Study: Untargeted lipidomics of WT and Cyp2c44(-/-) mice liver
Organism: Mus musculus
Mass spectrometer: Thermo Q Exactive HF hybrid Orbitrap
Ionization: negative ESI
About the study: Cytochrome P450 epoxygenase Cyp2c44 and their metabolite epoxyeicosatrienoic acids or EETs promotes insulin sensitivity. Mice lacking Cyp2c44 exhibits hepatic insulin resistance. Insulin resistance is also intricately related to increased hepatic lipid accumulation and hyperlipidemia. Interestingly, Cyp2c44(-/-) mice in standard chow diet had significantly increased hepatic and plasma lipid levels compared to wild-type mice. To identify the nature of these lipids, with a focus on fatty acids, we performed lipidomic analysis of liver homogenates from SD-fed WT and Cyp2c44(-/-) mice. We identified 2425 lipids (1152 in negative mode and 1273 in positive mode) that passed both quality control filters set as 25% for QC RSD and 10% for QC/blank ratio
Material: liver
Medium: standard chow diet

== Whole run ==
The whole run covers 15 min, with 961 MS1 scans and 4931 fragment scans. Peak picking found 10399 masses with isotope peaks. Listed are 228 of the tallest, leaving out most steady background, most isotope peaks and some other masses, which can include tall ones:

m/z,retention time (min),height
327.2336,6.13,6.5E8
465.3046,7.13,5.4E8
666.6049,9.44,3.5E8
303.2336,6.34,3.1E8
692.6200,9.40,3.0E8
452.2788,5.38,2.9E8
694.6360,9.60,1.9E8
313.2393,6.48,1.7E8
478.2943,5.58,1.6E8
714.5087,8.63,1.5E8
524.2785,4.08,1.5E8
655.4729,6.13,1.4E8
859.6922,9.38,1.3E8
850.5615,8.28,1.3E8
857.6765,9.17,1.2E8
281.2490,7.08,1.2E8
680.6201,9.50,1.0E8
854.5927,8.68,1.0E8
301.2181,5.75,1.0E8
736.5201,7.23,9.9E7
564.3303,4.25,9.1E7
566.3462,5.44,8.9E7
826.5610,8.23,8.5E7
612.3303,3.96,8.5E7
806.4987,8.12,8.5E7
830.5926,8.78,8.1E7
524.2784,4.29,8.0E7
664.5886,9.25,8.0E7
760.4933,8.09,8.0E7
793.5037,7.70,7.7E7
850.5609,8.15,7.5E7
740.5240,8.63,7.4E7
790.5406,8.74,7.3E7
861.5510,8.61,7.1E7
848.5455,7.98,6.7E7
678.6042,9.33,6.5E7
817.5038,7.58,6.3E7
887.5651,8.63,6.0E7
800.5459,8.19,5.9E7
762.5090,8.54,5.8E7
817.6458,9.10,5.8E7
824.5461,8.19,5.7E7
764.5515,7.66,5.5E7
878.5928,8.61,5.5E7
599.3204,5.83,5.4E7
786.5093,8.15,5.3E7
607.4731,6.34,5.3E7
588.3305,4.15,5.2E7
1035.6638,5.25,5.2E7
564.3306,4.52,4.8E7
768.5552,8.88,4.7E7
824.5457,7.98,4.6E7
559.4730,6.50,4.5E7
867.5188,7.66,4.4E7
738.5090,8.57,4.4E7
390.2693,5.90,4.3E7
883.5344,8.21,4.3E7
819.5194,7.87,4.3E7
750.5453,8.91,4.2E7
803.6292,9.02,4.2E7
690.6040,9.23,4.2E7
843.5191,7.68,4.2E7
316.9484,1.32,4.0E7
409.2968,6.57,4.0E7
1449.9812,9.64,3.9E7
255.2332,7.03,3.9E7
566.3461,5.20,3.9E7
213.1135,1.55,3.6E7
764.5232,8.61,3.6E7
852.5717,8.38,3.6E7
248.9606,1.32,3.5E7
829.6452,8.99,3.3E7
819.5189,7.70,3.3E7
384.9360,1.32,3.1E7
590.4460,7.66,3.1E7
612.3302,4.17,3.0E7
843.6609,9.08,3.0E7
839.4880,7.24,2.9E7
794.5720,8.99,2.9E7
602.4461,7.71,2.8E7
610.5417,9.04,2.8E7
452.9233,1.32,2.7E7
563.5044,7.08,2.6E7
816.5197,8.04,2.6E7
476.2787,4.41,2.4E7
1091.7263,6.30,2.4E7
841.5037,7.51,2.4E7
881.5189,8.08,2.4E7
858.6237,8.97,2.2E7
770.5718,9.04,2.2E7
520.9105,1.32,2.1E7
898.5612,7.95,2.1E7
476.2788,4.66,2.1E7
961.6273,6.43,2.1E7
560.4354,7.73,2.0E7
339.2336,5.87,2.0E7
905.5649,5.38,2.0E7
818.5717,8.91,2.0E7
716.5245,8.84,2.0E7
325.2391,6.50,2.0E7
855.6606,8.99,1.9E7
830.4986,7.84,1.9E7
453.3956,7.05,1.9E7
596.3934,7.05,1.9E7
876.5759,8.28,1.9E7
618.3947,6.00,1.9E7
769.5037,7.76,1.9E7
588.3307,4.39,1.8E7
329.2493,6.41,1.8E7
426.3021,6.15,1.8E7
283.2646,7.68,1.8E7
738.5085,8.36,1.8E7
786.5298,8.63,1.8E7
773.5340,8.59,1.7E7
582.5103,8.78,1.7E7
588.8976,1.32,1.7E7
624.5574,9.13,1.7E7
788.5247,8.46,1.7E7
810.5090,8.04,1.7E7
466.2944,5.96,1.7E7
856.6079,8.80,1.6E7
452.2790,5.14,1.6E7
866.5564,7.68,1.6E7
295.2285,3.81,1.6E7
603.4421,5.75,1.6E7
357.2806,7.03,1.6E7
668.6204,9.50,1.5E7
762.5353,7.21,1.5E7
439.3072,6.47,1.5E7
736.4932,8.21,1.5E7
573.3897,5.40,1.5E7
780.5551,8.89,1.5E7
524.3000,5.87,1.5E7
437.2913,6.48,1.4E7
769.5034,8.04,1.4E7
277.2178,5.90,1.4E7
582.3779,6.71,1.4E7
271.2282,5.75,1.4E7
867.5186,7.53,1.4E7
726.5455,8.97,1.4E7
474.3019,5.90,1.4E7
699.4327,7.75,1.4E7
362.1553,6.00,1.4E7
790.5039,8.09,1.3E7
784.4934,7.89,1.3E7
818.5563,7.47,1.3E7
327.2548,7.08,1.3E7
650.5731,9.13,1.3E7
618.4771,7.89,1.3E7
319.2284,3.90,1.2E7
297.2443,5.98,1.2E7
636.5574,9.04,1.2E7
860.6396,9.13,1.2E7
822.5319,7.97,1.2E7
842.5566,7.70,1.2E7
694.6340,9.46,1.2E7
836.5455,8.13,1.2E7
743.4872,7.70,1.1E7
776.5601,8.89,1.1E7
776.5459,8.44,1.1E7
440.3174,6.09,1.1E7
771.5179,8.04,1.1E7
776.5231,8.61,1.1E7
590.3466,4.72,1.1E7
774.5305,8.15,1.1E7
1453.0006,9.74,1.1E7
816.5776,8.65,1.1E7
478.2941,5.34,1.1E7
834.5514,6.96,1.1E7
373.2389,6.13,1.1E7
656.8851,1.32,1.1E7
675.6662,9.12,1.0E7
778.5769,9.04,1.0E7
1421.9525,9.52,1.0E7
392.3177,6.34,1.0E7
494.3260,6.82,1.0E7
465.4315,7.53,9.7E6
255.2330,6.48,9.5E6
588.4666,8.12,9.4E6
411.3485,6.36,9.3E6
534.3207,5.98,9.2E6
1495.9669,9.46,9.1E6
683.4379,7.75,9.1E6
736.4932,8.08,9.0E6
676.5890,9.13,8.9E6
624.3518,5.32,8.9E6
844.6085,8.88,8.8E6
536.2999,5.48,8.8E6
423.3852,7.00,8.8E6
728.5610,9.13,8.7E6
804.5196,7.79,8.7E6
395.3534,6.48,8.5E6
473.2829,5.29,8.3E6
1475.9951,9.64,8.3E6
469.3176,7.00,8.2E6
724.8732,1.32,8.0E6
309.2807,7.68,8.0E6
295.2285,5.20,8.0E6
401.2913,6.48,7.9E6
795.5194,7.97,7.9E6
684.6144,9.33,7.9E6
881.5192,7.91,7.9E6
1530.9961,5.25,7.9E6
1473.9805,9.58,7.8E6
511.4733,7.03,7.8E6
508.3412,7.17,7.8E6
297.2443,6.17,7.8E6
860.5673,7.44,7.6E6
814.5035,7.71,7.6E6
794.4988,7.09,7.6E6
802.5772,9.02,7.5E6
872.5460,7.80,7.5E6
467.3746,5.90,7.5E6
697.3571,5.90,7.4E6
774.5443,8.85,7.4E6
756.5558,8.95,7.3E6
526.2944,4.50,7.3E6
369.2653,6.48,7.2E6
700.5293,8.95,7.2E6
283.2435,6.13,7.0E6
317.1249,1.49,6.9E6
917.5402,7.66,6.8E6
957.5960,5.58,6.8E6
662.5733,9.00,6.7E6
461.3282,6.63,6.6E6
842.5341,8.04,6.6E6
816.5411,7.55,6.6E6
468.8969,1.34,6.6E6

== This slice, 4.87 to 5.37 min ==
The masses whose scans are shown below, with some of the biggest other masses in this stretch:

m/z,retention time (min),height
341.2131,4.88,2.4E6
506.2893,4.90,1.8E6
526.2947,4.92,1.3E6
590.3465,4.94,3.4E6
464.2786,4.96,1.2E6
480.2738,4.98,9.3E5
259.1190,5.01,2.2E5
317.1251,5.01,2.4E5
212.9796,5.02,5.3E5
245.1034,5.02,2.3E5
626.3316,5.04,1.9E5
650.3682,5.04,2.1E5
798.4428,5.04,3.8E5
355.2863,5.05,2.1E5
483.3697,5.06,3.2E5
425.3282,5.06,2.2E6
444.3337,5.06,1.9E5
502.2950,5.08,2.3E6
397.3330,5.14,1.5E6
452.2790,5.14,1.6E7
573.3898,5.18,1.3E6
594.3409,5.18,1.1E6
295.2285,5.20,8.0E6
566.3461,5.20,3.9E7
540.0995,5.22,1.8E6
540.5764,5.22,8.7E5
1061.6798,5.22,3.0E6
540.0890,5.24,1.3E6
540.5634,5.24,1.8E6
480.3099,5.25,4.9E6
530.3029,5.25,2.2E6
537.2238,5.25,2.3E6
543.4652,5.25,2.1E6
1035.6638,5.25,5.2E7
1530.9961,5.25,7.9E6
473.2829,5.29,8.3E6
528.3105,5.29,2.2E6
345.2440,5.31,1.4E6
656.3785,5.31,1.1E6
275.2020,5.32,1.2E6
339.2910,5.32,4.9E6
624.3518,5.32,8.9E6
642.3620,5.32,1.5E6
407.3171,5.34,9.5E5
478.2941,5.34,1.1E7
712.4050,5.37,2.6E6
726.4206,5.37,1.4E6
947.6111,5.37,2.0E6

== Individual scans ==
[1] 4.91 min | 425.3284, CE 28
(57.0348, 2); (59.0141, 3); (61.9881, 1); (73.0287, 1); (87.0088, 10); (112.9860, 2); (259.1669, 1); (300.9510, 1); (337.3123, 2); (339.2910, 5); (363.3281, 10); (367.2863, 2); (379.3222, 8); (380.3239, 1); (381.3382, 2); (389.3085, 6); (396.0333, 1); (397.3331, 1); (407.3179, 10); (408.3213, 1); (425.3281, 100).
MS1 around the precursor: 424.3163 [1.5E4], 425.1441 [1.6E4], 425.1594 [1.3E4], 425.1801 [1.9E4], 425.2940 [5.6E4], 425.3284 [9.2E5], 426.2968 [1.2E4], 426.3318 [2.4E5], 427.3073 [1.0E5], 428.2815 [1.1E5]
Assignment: Composition C25H45O5-; not identified further. Estimated probability 1.00.
Fragment ions:
  57.0348 = C3H5O-
  59.0141 = C2H3O2-
  73.0287 = C3H5O2-
  87.0088 = C3H3O3-
  337.3123 = C22H41O2- (loss of C3H4O3)
  339.2910 = C21H39O3- (loss of C4H6O2)
  363.3281 = C24H43O2- (loss of CH2O3)
  367.2863 = C22H39O4- (loss of C3H6O)
  379.3222 = C24H43O3- (loss of CH2O2)
  381.3382 = C24H45O3- (loss of CO2)
  397.3331 = C24H45O4- (loss of CO)
  407.3179 = C25H43O4- (loss of H2O)
  425.3281 = precursor

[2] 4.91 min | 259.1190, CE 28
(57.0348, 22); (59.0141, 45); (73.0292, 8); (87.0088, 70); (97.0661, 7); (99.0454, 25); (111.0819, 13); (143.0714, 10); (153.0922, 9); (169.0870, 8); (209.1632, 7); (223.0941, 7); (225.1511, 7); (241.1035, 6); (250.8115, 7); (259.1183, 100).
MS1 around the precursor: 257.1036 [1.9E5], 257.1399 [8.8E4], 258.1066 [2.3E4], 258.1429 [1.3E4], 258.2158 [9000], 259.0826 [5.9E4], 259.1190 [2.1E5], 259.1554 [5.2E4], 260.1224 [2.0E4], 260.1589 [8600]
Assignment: Composition C12H19O6-; not identified further. Estimated probability 1.00.
Fragment ions:
  57.0348 = C3H5O-
  59.0141 = C2H3O2-
  73.0292 = C3H5O2- (loss of C9H14O4)
  87.0088 = C3H3O3- (loss of C9H16O3)
  97.0661 = C6H9O- (loss of C6H10O5)
  99.0454 = C5H7O2- (loss of C7H12O4)
  111.0819 = C7H11O- (loss of C5H8O5)
  143.0714 = C7H11O3- (loss of C5H8O3)
  153.0922 = C9H13O2- (loss of C3H6O4)
  169.0870 = C9H13O3- (loss of C3H6O3)
  259.1183 = precursor

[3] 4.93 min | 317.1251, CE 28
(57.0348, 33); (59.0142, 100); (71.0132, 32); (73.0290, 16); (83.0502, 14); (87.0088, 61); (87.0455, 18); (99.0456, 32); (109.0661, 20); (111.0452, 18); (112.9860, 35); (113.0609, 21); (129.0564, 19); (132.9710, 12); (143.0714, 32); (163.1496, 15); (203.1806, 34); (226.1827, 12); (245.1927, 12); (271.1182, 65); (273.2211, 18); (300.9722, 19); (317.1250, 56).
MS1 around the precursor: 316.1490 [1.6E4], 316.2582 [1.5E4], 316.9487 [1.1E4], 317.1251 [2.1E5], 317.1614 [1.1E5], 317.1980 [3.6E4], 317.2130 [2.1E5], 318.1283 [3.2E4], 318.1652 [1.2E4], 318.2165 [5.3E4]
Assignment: Composition C14H21O8-; not identified further. Estimated probability 0.94.
Fragment ions:
  57.0348 = C3H5O-
  59.0142 = C2H3O2-
  71.0132 = C3H3O2-
  73.0290 = C3H5O2-
  83.0502 = C5H7O-
  87.0088 = C3H3O3-
  87.0455 = C4H7O2-
  99.0456 = C5H7O2-
  109.0661 = C7H9O-
  111.0452 = C6H7O2-
  113.0609 = C6H9O2-
  129.0564 = C6H9O3- (loss of C8H12O5)
  143.0714 = C7H11O3- (loss of C7H10O5)
  271.1182 = C13H19O6- (loss of CH2O2)
  317.1250 = precursor

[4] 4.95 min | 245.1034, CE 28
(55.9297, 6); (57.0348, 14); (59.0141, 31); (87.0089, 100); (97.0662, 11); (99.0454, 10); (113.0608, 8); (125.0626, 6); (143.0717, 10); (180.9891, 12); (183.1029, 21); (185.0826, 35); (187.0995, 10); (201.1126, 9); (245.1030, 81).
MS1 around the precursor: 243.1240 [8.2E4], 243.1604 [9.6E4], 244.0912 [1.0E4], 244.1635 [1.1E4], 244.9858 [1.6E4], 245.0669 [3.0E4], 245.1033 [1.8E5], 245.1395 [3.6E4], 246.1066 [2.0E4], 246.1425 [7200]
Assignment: Composition C11H17O6-; not identified further. Estimated probability 1.00.
Fragment ions:
  57.0348 = C3H5O- (loss of C8H12O5)
  59.0141 = C2H3O2- (loss of C9H14O4)
  87.0089 = C3H3O3- (loss of C8H14O3)
  97.0662 = C6H9O- (loss of C5H8O5)
  99.0454 = C5H7O2- (loss of C6H10O4)
  113.0608 = C6H9O2- (loss of C5H8O4)
  143.0717 = C7H11O3- (loss of C4H6O3)
  183.1029 = C10H15O3- (loss of CH2O3)
  185.0826 = C9H13O4- (loss of C2H4O2)
  201.1126 = C10H17O4- (loss of CO2)
  245.1030 = precursor

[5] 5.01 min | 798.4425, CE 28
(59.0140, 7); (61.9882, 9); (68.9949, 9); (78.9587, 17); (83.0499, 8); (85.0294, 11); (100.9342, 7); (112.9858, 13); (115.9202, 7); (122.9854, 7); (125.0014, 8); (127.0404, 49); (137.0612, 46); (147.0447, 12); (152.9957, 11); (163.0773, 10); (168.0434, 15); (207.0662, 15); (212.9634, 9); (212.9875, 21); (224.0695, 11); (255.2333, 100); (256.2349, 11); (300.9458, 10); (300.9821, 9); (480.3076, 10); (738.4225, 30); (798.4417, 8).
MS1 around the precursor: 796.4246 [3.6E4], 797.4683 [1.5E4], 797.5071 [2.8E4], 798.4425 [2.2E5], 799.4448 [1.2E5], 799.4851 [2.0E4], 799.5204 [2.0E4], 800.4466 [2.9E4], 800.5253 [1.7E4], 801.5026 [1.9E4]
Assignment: Neutral losses: C2H4O2 to 738.4225. Small ions: 137.0612 C8H9O2-, 127.0404 C6H7O3-, 85.0294 C4H5O2-, 59.0140 C2H3O2-.

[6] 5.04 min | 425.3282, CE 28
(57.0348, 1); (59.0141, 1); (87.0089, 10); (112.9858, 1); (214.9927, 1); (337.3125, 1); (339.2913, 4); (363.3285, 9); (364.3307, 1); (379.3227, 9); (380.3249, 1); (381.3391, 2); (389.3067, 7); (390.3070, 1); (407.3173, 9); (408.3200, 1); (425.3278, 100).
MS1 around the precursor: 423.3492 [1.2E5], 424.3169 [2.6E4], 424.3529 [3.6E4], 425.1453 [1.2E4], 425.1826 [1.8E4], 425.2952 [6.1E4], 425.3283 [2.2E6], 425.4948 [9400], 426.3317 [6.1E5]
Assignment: Composition C25H45O5-; not identified further. Estimated probability 0.99.
Fragment ions:
  57.0348 = C3H5O-
  59.0141 = C2H3O2-
  87.0089 = C3H3O3-
  337.3125 = C22H41O2- (loss of C3H4O3)
  339.2913 = C21H39O3- (loss of C4H6O2)
  363.3285 = C24H43O2- (loss of CH2O3)
  379.3227 = C24H43O3- (loss of CH2O2)
  381.3391 = C24H45O3- (loss of CO2)
  389.3067 = C25H41O3- (loss of 2 H2O)
  407.3173 = C25H43O4- (loss of H2O)
  425.3278 = precursor

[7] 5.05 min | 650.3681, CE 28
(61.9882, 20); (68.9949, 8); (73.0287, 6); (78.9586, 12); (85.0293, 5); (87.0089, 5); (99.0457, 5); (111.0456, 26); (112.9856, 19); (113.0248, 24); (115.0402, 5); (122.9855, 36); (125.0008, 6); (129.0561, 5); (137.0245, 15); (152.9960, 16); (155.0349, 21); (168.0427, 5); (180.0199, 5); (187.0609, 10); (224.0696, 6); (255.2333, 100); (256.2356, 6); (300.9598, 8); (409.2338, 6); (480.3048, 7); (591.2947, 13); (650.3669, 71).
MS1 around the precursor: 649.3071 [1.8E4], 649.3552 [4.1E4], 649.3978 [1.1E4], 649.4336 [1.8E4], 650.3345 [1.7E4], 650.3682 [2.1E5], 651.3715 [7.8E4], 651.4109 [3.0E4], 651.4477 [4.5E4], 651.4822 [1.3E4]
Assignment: Composition C31H57NO11P-; not identified further. Estimated probability 1.00.
Fragment ions:
  73.0287 = C3H5O2-
  78.9586 = O3P-
  85.0293 = C4H5O2-
  87.0089 = C3H3O3-
  99.0457 = C5H7O2-
  111.0456 = C6H7O2-
  113.0248 = C5H5O3-
  115.0402 = C5H7O3-
  122.9855 = C2H4O4P-
  125.0008 = C2H6O4P-
  129.0561 = C6H9O3-
  137.0245 = C7H5O3-
  152.9960 = C3H6O5P-
  155.0349 = C7H7O4-
  168.0427 = C4H11NO4P-
  187.0609 = C8H11O5-
  224.0696 = C7H15NO5P-
  255.2333 = C16H31O2-
  591.2947 = C28H48O11P- (loss of C3H9N)
  650.3669 = precursor

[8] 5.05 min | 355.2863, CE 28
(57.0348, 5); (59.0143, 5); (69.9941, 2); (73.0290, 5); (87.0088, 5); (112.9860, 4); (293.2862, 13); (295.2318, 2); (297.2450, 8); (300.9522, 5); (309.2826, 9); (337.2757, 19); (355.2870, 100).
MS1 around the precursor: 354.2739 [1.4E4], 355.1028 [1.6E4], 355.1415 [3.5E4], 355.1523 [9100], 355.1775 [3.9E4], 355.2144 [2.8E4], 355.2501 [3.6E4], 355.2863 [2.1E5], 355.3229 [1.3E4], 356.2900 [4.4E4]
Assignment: Composition C21H39O4-; not identified further. Estimated probability 0.99. Likely class: Fatty Acyls.
Fragment ions:
  57.0348 = C3H5O-
  59.0143 = C2H3O2-
  73.0290 = C3H5O2-
  87.0088 = C3H3O3-
  293.2862 = C20H37O- (loss of CH2O3)
  297.2450 = C18H33O3- (loss of C3H6O)
  337.2757 = C21H37O3- (loss of H2O)
  355.2870 = precursor

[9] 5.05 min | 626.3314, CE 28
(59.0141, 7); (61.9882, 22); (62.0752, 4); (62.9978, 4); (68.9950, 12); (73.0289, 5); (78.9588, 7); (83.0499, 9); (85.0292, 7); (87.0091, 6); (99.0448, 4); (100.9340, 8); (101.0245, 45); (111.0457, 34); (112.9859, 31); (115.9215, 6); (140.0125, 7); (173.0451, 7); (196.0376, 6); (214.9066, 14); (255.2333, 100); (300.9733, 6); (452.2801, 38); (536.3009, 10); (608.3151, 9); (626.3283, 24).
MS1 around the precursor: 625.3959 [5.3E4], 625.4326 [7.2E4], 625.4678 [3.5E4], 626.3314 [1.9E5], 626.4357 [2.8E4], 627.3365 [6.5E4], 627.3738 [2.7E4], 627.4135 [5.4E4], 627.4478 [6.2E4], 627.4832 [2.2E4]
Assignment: Tentative composition C28H53NO12P-. Estimated probability 0.51.
Fragment ions:
  59.0141 = C2H3O2-
  73.0289 = C3H5O2-
  78.9588 = O3P-
  83.0499 = C5H7O-
  85.0292 = C4H5O2-
  87.0091 = C3H3O3-
  99.0448 = C5H7O2-
  101.0245 = C4H5O3-
  111.0457 = C6H7O2-
  140.0125 = C2H7NO4P-
  173.0451 = C7H9O5-
  196.0376 = C5H11NO5P-
  255.2333 = C16H31O2-
  452.2801 = C21H43NO7P- (loss of C7H10O5)
  536.3009 = C25H47NO9P- (loss of C3H6O3)
  626.3283 = precursor

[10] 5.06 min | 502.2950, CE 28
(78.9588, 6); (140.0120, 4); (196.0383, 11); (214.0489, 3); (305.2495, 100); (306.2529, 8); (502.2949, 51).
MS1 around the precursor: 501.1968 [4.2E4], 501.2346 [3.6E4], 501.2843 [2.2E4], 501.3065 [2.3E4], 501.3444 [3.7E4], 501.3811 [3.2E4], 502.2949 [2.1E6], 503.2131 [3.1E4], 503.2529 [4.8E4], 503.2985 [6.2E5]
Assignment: LPE 20:3, C25H46NO7P, [M-H]-; lysophosphatidylethanolamine by its class-specific fragments.
Fragment ions:
  78.9588 = O3P-
  140.0120 = C2H7NO4P-
  196.0383 = C5H11NO5P-
  305.2495 = C20H33O2- (loss of C5H12NO5P)
  502.2949 = precursor

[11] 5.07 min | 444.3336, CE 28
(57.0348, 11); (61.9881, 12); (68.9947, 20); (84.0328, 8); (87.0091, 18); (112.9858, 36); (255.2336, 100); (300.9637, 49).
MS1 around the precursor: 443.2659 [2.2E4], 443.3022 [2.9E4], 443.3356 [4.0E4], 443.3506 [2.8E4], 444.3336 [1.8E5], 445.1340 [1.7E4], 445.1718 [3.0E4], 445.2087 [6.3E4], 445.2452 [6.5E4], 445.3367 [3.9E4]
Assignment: Composition C24H46NO6-; not identified further. Estimated probability 0.95.
Fragment ions:
  57.0348 = C3H5O-
  87.0091 = C3H3O3-
  255.2336 = C16H31O2- (loss of C8H15NO4)

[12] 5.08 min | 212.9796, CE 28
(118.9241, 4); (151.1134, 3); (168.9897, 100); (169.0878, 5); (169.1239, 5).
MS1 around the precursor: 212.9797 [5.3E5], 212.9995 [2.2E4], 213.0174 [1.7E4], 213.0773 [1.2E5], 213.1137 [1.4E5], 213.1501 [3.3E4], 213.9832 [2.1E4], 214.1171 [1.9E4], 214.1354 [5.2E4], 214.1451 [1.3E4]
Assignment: [M-H]- of C4HF7O2; probably PFBA, O=C(O)C(F)(F)C(F)(F)C(F)(F)F or a near isomer. Estimated probability 0.85.
Structure candidates for C4HF7O2 [M-H]-, most likely first:
  PFBA, O=C(O)C(F)(F)C(F)(F)C(F)(F)F (0.49)
  other (0.51)
Fragment ions:
  168.9897 = C3F7- (loss of CO2)

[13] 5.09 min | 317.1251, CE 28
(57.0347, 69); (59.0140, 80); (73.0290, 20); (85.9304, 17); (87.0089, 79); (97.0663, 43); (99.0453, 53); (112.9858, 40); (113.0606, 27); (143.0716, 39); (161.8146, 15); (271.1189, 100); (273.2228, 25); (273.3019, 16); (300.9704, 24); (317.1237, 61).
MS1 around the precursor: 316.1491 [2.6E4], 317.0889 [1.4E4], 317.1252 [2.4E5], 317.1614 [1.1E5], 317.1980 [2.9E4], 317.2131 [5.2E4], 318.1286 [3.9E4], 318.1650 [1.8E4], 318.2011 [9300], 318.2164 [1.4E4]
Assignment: Composition C14H21O8-; not identified further. Estimated probability 0.94.
Fragment ions:
  57.0347 = C3H5O-
  59.0140 = C2H3O2-
  73.0290 = C3H5O2-
  87.0089 = C3H3O3-
  97.0663 = C6H9O-
  99.0453 = C5H7O2-
  113.0606 = C6H9O2-
  143.0716 = C7H11O3- (loss of C7H10O5)
  271.1189 = C13H19O6- (loss of CH2O2)
  317.1237 = precursor

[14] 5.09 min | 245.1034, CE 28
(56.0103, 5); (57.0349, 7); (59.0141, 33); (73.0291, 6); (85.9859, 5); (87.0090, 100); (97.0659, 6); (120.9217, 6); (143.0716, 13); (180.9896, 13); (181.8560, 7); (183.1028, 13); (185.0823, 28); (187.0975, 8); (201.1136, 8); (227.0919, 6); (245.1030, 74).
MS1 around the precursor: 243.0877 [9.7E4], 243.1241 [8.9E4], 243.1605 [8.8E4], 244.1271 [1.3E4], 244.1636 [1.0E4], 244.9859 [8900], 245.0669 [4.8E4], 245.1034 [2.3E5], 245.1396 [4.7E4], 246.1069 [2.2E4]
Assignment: Composition C11H17O6-; not identified further. Estimated probability 1.00.
Fragment ions:
  57.0349 = C3H5O- (loss of C8H12O5)
  59.0141 = C2H3O2- (loss of C9H14O4)
  73.0291 = C3H5O2- (loss of C8H12O4)
  87.0090 = C3H3O3- (loss of C8H14O3)
  97.0659 = C6H9O- (loss of C5H8O5)
  143.0716 = C7H11O3- (loss of C4H6O3)
  183.1028 = C10H15O3- (loss of CH2O3)
  185.0823 = C9H13O4- (loss of C2H4O2)
  187.0975 = C9H15O4- (loss of C2H2O2)
  201.1136 = C10H17O4- (loss of CO2)
  227.0919 = C11H15O5- (loss of H2O)
  245.1030 = precursor

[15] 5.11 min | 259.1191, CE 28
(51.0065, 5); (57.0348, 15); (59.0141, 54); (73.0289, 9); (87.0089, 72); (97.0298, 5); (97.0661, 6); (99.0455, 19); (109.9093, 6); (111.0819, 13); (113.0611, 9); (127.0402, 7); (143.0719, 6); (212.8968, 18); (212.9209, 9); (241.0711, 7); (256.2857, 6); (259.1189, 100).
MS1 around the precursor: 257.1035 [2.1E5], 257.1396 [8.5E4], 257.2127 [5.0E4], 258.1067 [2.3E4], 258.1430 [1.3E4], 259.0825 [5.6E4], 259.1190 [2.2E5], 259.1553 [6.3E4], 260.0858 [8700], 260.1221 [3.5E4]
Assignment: Composition C12H19O6-; not identified further. Estimated probability 1.00.
Fragment ions:
  57.0348 = C3H5O-
  59.0141 = C2H3O2-
  73.0289 = C3H5O2- (loss of C9H14O4)
  87.0089 = C3H3O3- (loss of C9H16O3)
  97.0298 = C5H5O2- (loss of C7H14O4)
  97.0661 = C6H9O- (loss of C6H10O5)
  99.0455 = C5H7O2- (loss of C7H12O4)
  111.0819 = C7H11O- (loss of C5H8O5)
  113.0611 = C6H9O2- (loss of C6H10O4)
  127.0402 = C6H7O3- (loss of C6H12O3)
  143.0719 = C7H11O3- (loss of C5H8O3)
  259.1189 = precursor

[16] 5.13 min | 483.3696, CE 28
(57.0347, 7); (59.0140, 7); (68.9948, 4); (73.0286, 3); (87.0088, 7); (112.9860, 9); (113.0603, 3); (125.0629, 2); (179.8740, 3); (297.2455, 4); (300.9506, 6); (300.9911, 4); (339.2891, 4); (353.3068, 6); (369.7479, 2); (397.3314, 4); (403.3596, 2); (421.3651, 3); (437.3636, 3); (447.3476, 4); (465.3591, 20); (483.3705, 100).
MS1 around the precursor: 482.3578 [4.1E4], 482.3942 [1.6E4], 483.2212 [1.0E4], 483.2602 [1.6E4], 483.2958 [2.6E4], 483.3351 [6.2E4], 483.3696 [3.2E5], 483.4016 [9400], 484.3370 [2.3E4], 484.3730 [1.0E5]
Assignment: Composition C28H51O6-; not identified further. Estimated probability 0.99.
Fragment ions:
  57.0347 = C3H5O-
  59.0140 = C2H3O2-
  87.0088 = C3H3O3-
  113.0603 = C6H9O2-
  353.3068 = C22H41O3- (loss of C6H10O3)
  397.3314 = C24H45O4- (loss of C4H6O2)
  403.3596 = C27H47O2- (loss of CH4O4)
  437.3636 = C27H49O4- (loss of CH2O2)
  447.3476 = C28H47O4- (loss of 2 H2O)
  465.3591 = C28H49O5- (loss of H2O)
  483.3705 = precursor

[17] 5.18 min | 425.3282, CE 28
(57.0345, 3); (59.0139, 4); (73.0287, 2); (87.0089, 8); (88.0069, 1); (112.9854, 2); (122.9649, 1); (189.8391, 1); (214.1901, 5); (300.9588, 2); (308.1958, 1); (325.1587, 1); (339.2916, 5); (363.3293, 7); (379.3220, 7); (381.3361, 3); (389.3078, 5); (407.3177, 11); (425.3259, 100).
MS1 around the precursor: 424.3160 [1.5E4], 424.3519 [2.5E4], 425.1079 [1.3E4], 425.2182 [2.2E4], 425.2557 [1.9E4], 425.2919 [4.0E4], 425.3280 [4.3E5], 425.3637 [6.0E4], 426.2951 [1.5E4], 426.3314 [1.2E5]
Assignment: Composition C25H45O5-; not identified further. Estimated probability 0.99.
Fragment ions:
  57.0345 = C3H5O-
  59.0139 = C2H3O2-
  73.0287 = C3H5O2-
  87.0089 = C3H3O3-
  339.2916 = C21H39O3- (loss of C4H6O2)
  379.3220 = C24H43O3- (loss of CH2O2)
  389.3078 = C25H41O3- (loss of 2 H2O)
  407.3177 = C25H43O4- (loss of H2O)
  425.3259 = precursor

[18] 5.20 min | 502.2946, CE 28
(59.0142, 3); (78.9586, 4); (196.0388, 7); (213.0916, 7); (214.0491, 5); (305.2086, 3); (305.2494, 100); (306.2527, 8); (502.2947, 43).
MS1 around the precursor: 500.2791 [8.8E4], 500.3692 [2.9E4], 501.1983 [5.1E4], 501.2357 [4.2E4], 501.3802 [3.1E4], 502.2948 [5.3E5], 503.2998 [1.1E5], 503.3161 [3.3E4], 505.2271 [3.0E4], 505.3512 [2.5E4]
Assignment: Lipid: LPE 20:3 (C25H46NO7P, [M-H]-).
Fragment ions:
  196.0388 = C5H11NO5P-
  213.0916 = C14H13O2-
  214.0491 = C5H13NO6P-
  305.2494 = C20H33O2- (loss of C5H12NO5P)
  502.2947 = precursor

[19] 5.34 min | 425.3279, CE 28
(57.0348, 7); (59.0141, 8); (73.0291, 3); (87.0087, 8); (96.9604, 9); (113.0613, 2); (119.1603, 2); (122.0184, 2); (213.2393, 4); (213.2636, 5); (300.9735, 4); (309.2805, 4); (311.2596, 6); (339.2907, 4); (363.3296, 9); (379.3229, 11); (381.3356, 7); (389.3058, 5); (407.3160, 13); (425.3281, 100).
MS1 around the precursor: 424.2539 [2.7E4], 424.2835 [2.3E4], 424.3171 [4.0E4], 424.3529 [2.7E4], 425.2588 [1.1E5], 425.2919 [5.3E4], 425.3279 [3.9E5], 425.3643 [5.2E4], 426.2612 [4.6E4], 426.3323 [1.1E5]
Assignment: Composition C25H45O5-; not identified further. Estimated probability 0.99.
Fragment ions:
  57.0348 = C3H5O-
  59.0141 = C2H3O2-
  73.0291 = C3H5O2-
  87.0087 = C3H3O3-
  113.0613 = C6H9O2-
  309.2805 = C20H37O2- (loss of C5H8O3)
  311.2596 = C19H35O3- (loss of C6H10O2)
  339.2907 = C21H39O3- (loss of C4H6O2)
  379.3229 = C24H43O3- (loss of CH2O2)
  389.3058 = C25H41O3- (loss of 2 H2O)
  407.3160 = C25H43O4- (loss of H2O)
  425.3281 = precursor

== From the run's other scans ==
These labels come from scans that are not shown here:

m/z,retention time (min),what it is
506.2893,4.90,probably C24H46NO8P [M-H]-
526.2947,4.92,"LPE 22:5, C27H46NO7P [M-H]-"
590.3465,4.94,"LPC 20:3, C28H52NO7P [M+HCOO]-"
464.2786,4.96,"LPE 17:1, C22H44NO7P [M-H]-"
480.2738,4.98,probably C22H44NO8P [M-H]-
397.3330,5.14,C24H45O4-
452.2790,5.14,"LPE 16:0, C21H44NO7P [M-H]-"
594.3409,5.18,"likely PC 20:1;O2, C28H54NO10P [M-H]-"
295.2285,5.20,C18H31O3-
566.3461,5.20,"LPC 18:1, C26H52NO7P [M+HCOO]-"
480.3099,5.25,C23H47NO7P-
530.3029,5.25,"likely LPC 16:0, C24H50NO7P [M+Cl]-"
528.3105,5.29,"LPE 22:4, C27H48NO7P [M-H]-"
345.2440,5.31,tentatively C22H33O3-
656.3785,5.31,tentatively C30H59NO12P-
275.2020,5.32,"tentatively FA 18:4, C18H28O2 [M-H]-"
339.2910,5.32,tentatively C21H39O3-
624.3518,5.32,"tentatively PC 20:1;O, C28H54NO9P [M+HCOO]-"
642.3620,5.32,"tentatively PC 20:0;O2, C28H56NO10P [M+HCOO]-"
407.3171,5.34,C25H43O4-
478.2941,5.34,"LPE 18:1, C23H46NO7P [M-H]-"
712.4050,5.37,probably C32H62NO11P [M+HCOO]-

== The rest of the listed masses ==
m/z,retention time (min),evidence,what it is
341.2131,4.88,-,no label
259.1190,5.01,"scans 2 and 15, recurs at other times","C12H19O6- (perhaps background, or a peak's tail)"
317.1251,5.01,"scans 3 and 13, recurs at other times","C14H21O8- (perhaps background, or a peak's tail)"
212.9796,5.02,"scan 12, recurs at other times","likely PFBA or an isomer, C4HF7O2 [M-H]-, usually a lab contaminant (perhaps background, or a peak's tail)"
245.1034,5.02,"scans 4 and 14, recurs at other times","C11H17O6- (perhaps background, or a peak's tail)"
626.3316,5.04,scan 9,tentatively C28H53NO12P-
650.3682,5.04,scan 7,C31H57NO11P-
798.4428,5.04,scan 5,no label
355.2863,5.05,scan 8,C21H39O4-
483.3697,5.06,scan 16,C28H51O6-
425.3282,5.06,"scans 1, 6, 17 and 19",C25H45O5-
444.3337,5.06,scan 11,C24H46NO6-
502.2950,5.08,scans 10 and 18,"LPE 20:3, C25H46NO7P [M-H]-"
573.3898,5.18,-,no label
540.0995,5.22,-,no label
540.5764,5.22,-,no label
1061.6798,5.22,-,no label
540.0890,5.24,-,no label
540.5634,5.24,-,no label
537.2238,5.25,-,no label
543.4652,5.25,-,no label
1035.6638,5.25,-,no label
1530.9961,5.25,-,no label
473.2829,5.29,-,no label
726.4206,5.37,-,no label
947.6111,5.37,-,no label